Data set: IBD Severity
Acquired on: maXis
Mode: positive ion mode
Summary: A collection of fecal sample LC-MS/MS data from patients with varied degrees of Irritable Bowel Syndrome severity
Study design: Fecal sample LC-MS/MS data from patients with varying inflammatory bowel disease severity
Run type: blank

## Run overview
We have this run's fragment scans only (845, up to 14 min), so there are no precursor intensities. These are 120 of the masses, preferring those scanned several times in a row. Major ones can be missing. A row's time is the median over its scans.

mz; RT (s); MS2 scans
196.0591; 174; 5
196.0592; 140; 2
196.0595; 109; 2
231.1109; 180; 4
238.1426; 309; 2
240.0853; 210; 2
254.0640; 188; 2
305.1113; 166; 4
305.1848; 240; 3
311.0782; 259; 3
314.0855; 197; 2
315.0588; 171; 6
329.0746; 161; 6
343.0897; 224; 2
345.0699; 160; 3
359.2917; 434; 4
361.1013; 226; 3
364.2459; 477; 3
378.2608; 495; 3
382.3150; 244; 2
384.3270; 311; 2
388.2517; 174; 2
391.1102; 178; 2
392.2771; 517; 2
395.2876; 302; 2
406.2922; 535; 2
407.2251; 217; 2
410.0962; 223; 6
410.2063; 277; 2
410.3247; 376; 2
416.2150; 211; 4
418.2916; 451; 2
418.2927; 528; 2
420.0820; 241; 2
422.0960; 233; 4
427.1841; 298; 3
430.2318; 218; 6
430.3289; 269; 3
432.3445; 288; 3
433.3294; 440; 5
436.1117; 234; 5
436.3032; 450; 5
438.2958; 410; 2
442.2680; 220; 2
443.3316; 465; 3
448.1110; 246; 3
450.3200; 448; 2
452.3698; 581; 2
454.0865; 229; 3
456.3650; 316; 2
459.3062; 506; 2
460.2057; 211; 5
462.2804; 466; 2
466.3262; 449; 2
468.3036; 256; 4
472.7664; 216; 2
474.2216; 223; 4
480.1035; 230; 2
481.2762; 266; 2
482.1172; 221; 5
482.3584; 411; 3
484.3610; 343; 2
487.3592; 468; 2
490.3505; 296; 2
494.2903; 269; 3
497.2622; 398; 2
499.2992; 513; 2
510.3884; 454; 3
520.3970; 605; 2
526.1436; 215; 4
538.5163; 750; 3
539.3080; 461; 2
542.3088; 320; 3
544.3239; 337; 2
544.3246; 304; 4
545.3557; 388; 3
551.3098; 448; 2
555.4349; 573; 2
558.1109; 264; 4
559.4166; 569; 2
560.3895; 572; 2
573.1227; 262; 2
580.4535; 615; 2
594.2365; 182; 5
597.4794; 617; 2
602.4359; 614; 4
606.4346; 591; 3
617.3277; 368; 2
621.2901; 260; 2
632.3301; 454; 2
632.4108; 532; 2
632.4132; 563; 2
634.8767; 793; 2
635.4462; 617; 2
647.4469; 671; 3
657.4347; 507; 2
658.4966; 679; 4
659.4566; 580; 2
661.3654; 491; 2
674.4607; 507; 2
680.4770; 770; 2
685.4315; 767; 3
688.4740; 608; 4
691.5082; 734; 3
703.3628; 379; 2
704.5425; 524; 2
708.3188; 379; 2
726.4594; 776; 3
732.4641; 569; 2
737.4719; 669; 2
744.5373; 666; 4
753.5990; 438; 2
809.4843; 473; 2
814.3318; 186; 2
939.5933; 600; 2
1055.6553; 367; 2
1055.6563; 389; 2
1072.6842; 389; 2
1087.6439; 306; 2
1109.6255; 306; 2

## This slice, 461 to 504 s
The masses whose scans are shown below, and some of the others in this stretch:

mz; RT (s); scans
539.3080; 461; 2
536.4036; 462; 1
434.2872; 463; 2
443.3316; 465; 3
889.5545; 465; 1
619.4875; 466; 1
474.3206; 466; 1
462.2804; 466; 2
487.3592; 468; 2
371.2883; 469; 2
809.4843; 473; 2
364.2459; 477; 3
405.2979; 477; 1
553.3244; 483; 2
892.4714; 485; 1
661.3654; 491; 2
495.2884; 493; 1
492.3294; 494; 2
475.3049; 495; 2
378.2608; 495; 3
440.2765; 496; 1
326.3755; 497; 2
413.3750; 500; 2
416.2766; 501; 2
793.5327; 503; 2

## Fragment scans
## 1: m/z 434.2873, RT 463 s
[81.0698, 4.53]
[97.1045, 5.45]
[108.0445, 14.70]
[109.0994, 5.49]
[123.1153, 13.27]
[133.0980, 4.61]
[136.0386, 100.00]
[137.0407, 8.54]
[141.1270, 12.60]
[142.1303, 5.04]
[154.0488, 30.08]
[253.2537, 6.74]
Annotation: C25H40NO5+; most likely C25H39NO5 as [M+H]+. No structure assigned. Confidence 0.97.
Peak formulas, by exact mass:
- 81.0698 C6H9+
- 108.0445 C6H6NO+
- 109.0994 C8H13+
- 123.1153 C9H15+
- 136.0386 C7H6NO2+
- 141.1270 C9H17O+
- 154.0488 C7H8NO3+

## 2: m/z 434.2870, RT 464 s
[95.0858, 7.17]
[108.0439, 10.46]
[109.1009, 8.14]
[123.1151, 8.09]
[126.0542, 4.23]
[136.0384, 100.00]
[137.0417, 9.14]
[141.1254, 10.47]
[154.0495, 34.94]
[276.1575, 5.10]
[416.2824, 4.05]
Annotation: C25H40NO5+; most likely C25H39NO5 as [M+H]+. No structure assigned. Confidence 0.98.
Peak formulas, by exact mass:
- 95.0858 C7H11+
- 108.0439 C6H6NO+
- 109.1009 C8H13+
- 123.1151 C9H15+
- 126.0542 C6H8NO2+
- 136.0384 C7H6NO2+
- 141.1254 C9H17O+
- 154.0495 C7H8NO3+
- 276.1575 C16H22NO3+

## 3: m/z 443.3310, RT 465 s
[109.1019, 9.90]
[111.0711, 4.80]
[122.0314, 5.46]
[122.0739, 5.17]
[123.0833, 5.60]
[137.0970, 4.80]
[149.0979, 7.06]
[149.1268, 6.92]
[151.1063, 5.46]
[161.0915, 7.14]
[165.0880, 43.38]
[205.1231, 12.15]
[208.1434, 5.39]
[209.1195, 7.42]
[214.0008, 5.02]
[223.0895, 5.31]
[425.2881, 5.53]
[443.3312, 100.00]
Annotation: By mass alone: 151.1063 C5H15N2O3+, 149.1268 C6H17N2O2+, 109.1019 C8H13+.

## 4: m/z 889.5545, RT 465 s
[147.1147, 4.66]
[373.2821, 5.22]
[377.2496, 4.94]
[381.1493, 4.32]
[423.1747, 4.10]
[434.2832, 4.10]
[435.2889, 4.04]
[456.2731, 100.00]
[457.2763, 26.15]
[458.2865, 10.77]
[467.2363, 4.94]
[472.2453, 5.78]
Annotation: Comes out with scan 1, and the two masses fit one molecule, C25H39NO5, as [M+H]+ there and [2M+Na]+ here. So this ion is probably C50H78N2NaO10+.
Peak formulas, by exact mass:
- 377.2496 C19H37O7+
- 435.2889 C29H39O3+

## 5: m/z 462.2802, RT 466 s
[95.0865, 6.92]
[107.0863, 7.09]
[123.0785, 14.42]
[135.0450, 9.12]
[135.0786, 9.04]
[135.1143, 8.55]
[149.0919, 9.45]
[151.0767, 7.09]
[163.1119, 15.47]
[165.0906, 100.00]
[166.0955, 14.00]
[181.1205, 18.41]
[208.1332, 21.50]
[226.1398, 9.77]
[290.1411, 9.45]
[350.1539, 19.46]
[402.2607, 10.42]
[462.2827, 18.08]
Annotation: Neutral losses: C2H4O2 to 402.2607. By mass alone: 163.1119 C11H15O+, 107.0863 C8H11+, 95.0865 C7H11+.

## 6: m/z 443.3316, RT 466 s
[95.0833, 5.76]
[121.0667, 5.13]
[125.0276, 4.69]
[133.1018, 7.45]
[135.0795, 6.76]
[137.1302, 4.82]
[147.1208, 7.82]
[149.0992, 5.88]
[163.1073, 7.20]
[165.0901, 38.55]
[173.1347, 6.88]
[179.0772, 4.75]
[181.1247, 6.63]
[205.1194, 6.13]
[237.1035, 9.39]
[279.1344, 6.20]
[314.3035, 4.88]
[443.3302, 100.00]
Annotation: Not annotated.

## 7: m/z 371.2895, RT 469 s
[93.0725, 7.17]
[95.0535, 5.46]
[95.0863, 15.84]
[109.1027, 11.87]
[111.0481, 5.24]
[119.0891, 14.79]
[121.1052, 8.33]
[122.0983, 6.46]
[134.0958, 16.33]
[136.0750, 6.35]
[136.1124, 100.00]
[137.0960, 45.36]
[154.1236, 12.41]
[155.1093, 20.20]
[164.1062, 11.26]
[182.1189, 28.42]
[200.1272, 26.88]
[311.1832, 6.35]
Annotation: C20H39N2O4+; most likely C20H35NO4 as [M+NH4]+. No structure assigned. Confidence 0.92.
Peak formulas, by exact mass:
- 95.0863 C7H11+
- 134.0958 C9H12N+
- 136.0750 C8H10NO+
- 136.1124 C9H14N+
- 137.0960 C9H13O+
- 164.1062 C10H14NO+
- 200.1272 C10H18NO3+

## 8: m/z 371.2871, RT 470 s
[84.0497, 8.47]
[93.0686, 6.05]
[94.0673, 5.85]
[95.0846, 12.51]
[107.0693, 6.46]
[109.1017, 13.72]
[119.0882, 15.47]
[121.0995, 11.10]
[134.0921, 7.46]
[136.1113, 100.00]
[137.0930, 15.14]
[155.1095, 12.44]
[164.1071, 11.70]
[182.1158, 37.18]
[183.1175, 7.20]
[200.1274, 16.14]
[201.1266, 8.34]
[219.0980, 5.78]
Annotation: Tentative composition C20H39N2O4+. A better scan would help confirm this. Confidence 0.72.
Peak formulas, by exact mass:
- 93.0686 C7H9+
- 95.0846 C7H11+
- 107.0693 C4H11O3+
- 109.1017 C8H13+
- 121.0995 C9H13+
- 136.1113 C9H14N+
- 164.1071 C10H14NO+
- 182.1158 C10H16NO2+
- 200.1274 C10H18NO3+
- 201.1266 C14H17O+

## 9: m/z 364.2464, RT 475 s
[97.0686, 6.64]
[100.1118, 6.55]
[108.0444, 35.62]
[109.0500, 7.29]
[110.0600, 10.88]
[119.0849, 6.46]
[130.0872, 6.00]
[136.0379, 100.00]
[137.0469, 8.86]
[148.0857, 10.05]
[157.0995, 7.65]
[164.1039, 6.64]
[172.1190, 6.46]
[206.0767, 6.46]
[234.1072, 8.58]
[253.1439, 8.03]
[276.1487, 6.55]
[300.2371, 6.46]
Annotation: Tentative composition C21H34NO4+. Confidence 0.83.
Peak formulas, by exact mass:
- 100.1118 C6H14N+
- 108.0444 C6H6NO+
- 110.0600 C6H8NO+
- 119.0849 C9H11+
- 136.0379 C7H6NO2+
- 157.0995 C12H13+
- 253.1439 C14H21O4+
Chance of each structure for C21H33NO4 [M+H]+:
- Anthocidin B, CCCCCCCCCCCCOC(=O)c1cc(O)ccc1NC(C)=O: 7%
- Anthocidin A, CC(=O)Nc1ccc(O)cc1C(=O)OCCCCCCCCCC(C)C: 6%
- none of these: 87%

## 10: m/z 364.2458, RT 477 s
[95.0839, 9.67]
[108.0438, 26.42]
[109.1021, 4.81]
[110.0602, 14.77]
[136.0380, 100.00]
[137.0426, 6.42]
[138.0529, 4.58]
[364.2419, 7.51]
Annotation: Likely 2-hydroxy-5-(tetradecanoylamino)benzoic acid, CCCCCCCCCCCCCC(=O)Nc1ccc(O)c(C(=O)O)c1 or a close isomer (C21H33NO4, [M+H]+). Confidence 0.74. Likely class: Benzene and substituted derivatives.
Peak formulas, by exact mass:
- 95.0839 C7H11+
- 108.0438 C6H6NO+
- 110.0602 C6H8NO+
- 136.0380 C7H6NO2+
- 138.0529 C7H8NO2+

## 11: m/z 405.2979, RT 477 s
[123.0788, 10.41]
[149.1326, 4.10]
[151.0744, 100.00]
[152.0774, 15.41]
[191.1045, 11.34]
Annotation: Tentatively 11'-Carboxy-gamma-chromanol, Cc1c(O)cc2c(c1C)OC(C)(CCCC(C)CCCC(C)CCC(=O)O)CC2 or a related isomer (C25H40O4, [M+H]+). Confidence 0.66.
Peak formulas, by exact mass:
- 123.0788 C8H11O+
- 149.1326 C11H17+
- 151.0744 C9H11O2+
- 191.1045 C12H15O2+

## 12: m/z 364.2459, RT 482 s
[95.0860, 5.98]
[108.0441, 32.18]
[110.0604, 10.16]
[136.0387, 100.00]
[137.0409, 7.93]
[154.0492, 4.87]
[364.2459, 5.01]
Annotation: Likely 2-hydroxy-5-(tetradecanoylamino)benzoic acid, CCCCCCCCCCCCCC(=O)Nc1ccc(O)c(C(=O)O)c1 or a close isomer (C21H33NO4, [M+H]+). Confidence 0.77.
Peak formulas, by exact mass:
- 95.0860 C7H11+
- 108.0441 C6H6NO+
- 110.0604 C6H8NO+
- 136.0387 C7H6NO2+
- 154.0492 C7H8NO3+
- 364.2459 precursor

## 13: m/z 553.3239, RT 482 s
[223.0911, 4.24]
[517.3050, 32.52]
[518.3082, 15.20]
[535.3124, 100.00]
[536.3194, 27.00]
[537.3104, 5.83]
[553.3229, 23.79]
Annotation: Neutral losses: H2O to 535.3124, 2 H2O to 517.3050. Candidate ion formulas, none certain: C32H45N2O6+ 0.69. If C32H45N2O6+: peaks explained: 535.3124 C32H43N2O5+, 517.3050 C32H41N2O4+, 223.0911 C7H15N2O6+.

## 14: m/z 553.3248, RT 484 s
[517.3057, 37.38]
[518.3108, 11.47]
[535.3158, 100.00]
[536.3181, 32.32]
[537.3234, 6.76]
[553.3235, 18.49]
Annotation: Neutral losses: H2O to 535.3158, 2 H2O to 517.3057. Candidate ion formulas, none certain: C32H45N2O6+ 0.64. If C32H45N2O6+: peaks explained: 535.3158 C32H43N2O5+, 517.3057 C32H41N2O4+.

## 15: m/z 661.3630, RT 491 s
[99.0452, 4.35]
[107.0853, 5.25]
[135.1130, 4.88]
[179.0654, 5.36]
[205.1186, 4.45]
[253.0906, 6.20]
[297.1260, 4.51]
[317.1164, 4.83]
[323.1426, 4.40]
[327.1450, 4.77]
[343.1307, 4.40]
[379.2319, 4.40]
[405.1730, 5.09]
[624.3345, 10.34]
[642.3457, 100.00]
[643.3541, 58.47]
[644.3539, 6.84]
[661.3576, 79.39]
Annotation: Neutral losses: H2O to 643.3541. By mass alone: 107.0853 C8H11+. Candidate ion formulas, none certain: C35H53N2O10+ 0.35; C42H49N2O5+ 0.33.

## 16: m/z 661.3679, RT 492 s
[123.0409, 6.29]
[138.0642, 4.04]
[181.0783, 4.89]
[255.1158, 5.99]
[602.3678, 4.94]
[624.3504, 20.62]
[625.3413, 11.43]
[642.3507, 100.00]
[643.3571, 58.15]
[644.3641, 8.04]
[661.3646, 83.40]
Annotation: Tentative composition C38H54NaO8+. Confidence 0.55.
Peak formulas, by exact mass:
- 123.0409 C5H8NaO2+
- 255.1158 C20H15+
- 643.3571 C38H52NaO7+
- 661.3646 precursor

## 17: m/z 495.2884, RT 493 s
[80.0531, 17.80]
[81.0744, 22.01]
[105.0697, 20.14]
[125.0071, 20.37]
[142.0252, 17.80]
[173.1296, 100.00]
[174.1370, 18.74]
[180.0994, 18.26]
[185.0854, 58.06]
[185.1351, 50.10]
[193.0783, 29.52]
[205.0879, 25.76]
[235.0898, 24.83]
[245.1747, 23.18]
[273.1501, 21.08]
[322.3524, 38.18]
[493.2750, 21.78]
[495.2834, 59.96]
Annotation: By mass alone: 105.0697 C8H9+.

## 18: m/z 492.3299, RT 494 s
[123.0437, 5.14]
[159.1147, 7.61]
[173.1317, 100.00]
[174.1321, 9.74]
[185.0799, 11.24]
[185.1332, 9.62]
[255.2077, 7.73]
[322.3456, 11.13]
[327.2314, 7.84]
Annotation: C28H46NO6+; most likely C28H42O6 as [M+NH4]+. No structure assigned. Confidence 0.87. Likely class: Prenol lipids.
Peak formulas, by exact mass:
- 123.0437 C7H7O2+
- 159.1147 C12H15+
- 173.1317 C13H17+
- 185.0799 C9H13O4+
- 185.1332 C14H17+
- 255.2077 C19H27+
- 327.2314 C22H31O2+
Chance of each structure for C28H42O6 [M+NH4]+:
- CC(=O)OCCOCCOCCOC(=O)C1(C)CCCC2(C)c3ccc(C(C)C)cc3CCC12 (in silico): 16%
- none of these: 84%

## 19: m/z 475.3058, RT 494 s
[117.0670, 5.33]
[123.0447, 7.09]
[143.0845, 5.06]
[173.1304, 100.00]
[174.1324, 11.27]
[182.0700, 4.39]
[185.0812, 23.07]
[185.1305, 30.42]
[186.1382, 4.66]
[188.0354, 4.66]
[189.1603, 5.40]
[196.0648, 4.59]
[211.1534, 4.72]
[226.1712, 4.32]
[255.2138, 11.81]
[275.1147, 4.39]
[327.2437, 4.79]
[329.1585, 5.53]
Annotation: Appears at about the same time as scan 18, and the two masses fit one molecule, C28H42O6, as [M+NH4]+ there and [M+H]+ here. So this ion is probably C28H43O6+.
Peak formulas, by exact mass:
- 123.0447 C7H7O2+
- 143.0845 C11H11+
- 173.1304 C13H17+
- 185.0812 C9H13O4+
- 185.1305 C14H17+
Chance of each structure for C28H42O6 [M+H]+:
- Ambruticin, CCC1OC(C(C)=CC(C)C=CC2C(C)C2C=CC2OC(CC(=O)O)CC(O)C2O)CC=C1C: 33%
- C=C1CC23CC1CCC2C1(C)CCC(OC(=O)CC)C(C)(COC(C)=O)C1CC3OC(=O)CC: 7%
- C=C1CCC2C3(C)COC(C)(C)OC3CCC2(C)C1CC=C1C(=O)OCC1OC(=O)CCCC: 4%
- none of these: 56%

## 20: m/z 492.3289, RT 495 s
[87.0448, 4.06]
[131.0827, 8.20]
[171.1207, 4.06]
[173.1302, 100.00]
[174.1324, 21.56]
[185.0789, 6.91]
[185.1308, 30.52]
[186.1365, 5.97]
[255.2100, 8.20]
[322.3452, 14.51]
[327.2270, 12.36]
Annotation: C28H46NO6+; most likely C28H42O6 as [M+NH4]+. No structure assigned. Confidence 0.88. Likely class: Prenol lipids.
Peak formulas, by exact mass:
- 87.0448 C4H7O2+
- 173.1302 C13H17+
- 185.0789 C9H13O4+
- 185.1308 C14H17+
- 255.2100 C19H27+
Chance of each structure for C28H42O6 [M+NH4]+:
- CC(=O)OCCOCCOCCOC(=O)C1(C)CCCC2(C)c3ccc(C(C)C)cc3CCC12 (in silico): 16%
- none of these: 84%

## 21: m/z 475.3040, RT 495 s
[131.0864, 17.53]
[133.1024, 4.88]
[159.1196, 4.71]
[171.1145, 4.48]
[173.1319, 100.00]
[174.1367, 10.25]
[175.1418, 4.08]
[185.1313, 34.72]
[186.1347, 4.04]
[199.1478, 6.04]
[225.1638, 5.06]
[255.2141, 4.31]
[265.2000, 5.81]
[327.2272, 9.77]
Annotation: Elutes with scan 18, and the two masses fit one molecule, C28H42O6, as [M+NH4]+ there and [M+H]+ here. The ion is then C28H43O6+.
Peak formulas, by exact mass:
- 171.1145 C13H15+
- 173.1319 C13H17+
- 185.1313 C14H17+
- 199.1478 C15H19+
- 225.1638 C17H21+
- 265.2000 C13H29O5+
- 327.2272 C22H31O2+
Chance of each structure for C28H42O6 [M+H]+:
- Ambruticin, CCC1OC(C(C)=CC(C)C=CC2C(C)C2C=CC2OC(CC(=O)O)CC(O)C2O)CC=C1C: 33%
- C=C1CC23CC1CCC2C1(C)CCC(OC(=O)CC)C(C)(COC(C)=O)C1CC3OC(=O)CC: 7%
- C=C1CCC2C3(C)COC(C)(C)OC3CCC2(C)C1CC=C1C(=O)OCC1OC(=O)CCCC: 4%
- none of these: 56%

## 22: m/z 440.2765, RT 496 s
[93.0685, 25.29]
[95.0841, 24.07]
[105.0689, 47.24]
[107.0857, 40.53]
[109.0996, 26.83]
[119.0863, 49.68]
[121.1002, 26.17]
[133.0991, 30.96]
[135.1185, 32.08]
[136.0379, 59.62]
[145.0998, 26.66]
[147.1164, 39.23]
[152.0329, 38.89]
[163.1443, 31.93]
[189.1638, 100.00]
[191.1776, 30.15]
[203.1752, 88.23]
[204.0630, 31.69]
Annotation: By mass alone: 147.1164 C11H15+, 107.0857 C8H11+.

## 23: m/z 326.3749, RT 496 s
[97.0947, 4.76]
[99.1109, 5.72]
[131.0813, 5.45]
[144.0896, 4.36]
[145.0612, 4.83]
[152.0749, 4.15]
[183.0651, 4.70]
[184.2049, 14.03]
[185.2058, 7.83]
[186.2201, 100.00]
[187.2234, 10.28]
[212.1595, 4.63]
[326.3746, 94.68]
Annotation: Tentatively Didecyl-dimethylammonium, CCCCCCCCCC[N+](C)(C)CCCCCCCCCC or a related isomer (C22H48N, [M]+). A better scan would help confirm this. Confidence 0.53.
Peak formulas, by exact mass:
- 184.2049 C12H26N+
- 186.2201 C12H28N+
- 326.3746 precursor

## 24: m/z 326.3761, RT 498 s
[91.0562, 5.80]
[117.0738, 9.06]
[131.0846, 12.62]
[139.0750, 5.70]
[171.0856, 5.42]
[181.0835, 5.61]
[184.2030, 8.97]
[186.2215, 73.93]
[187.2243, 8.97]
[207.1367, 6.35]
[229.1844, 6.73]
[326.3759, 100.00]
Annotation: Tentatively Didecyl-dimethylammonium, CCCCCCCCCC[N+](C)(C)CCCCCCCCCC or a related isomer (C22H48N, [M]+). Confidence 0.56.
Peak formulas, by exact mass:
- 186.2215 C12H28N+
- 326.3759 precursor

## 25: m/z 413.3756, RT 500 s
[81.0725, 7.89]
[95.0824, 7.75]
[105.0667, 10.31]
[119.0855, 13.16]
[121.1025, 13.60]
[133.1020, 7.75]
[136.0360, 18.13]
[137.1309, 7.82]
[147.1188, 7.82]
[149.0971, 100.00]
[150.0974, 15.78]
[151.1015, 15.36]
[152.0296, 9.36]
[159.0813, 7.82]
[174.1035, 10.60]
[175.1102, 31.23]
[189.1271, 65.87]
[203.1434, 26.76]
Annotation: Tentative composition C29H49O+.

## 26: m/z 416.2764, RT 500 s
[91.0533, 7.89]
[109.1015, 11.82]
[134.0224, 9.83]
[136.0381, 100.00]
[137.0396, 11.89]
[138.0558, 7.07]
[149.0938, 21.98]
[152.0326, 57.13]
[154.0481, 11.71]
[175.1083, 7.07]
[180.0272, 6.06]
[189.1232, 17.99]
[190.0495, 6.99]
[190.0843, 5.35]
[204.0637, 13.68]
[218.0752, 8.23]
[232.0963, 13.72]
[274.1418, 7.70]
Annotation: C25H38NO4+; most likely C25H37NO4 as [M+H]+. No structure assigned. A better scan would help confirm this. Confidence 0.88.
Peak formulas, by exact mass:
- 91.0533 C7H7+
- 109.1015 C8H13+
- 134.0224 C7H4NO2+
- 136.0381 C7H6NO2+
- 152.0326 C7H6NO3+
- 154.0481 C7H8NO3+
- 180.0272 C8H6NO4+
- 190.0495 C10H8NO3+
- 190.0843 C11H12NO2+
- 204.0637 C11H10NO3+
- 232.0963 C13H14NO3+
- 274.1418 C16H20NO3+

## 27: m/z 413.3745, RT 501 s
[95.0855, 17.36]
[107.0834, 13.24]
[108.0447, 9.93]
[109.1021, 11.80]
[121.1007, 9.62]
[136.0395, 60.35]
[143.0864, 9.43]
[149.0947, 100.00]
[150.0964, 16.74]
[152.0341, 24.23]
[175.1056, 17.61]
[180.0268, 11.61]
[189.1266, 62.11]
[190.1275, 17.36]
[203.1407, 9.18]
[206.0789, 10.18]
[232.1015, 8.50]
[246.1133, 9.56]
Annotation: Tentative composition C29H49O+.

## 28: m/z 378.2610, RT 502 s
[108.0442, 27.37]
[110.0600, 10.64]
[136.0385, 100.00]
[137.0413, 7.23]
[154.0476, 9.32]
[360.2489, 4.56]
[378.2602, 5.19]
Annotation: The ion is C22H36NO4+. Confidence 1.00. Likely class: Benzene and substituted derivatives.
Peak formulas, by exact mass:
- 108.0442 C6H6NO+
- 110.0600 C6H8NO+
- 136.0385 C7H6NO2+
- 154.0476 C7H8NO3+
- 360.2489 C22H34NO3+
- 378.2602 precursor

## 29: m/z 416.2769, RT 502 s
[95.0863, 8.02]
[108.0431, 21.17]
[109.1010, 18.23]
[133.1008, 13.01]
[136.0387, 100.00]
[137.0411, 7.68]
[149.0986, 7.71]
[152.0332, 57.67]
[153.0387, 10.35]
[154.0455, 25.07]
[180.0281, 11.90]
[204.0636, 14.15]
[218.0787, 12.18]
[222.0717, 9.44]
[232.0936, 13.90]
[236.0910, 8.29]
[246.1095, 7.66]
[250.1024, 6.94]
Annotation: C25H38NO4+; most likely C25H37NO4 as [M+H]+. No structure assigned. Confidence 0.92.
Peak formulas, by exact mass:
- 95.0863 C7H11+
- 108.0431 C6H6NO+
- 109.1010 C8H13+
- 133.1008 C10H13+
- 136.0387 C7H6NO2+
- 152.0332 C7H6NO3+
- 180.0281 C8H6NO4+
- 204.0636 C11H10NO3+
- 218.0787 C12H12NO3+
- 232.0936 C13H14NO3+
- 236.0910 C12H14NO4+
- 246.1095 C14H16NO3+

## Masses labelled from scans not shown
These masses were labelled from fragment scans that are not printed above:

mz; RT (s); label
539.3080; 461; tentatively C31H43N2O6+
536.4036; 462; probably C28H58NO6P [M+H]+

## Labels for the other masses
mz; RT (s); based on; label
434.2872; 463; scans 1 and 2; probably C25H39NO5 [M+H]+
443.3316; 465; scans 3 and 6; unknown
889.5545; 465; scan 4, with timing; probably [2M+Na]+ of the molecule that gives 434.2872 (C25H39NO5)
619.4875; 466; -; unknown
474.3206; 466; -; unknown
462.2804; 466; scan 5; unknown
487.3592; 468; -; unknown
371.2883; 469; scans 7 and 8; probably C20H35NO4 [M+NH4]+
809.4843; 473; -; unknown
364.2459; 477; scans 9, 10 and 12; likely 2-hydroxy-5-(tetradecanoylamino)benzoic acid or an isomer, C21H33NO4 [M+H]+
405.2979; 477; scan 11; tentatively 11'-Carboxy-gamma-chromanol or an isomer, C25H40O4 [M+H]+
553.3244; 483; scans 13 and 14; unknown
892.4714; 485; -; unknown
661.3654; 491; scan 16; tentatively C38H54NaO8+
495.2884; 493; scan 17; unknown
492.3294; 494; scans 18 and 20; probably C28H42O6 [M+NH4]+
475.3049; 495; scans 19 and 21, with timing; probably [M+H]+ of the molecule that gives 492.3294 (C28H42O6)
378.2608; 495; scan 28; C22H36NO4+
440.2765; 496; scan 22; unknown
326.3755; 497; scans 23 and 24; tentatively Didecyl-dimethylammonium or an isomer, C22H48N [M]+, usually a lab contaminant
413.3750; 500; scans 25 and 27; tentatively C29H49O+
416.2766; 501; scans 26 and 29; probably C25H37NO4 [M+H]+
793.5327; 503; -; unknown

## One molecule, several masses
- At 463 s, 2 masses probably come from one molecule, C25H39NO5: 434.2872 [M+H]+ and 889.5545 [2M+Na]+.
- At 494 s, 2 masses probably come from one molecule, C28H42O6: 492.3294 [M+NH4]+ and 475.3049 [M+H]+.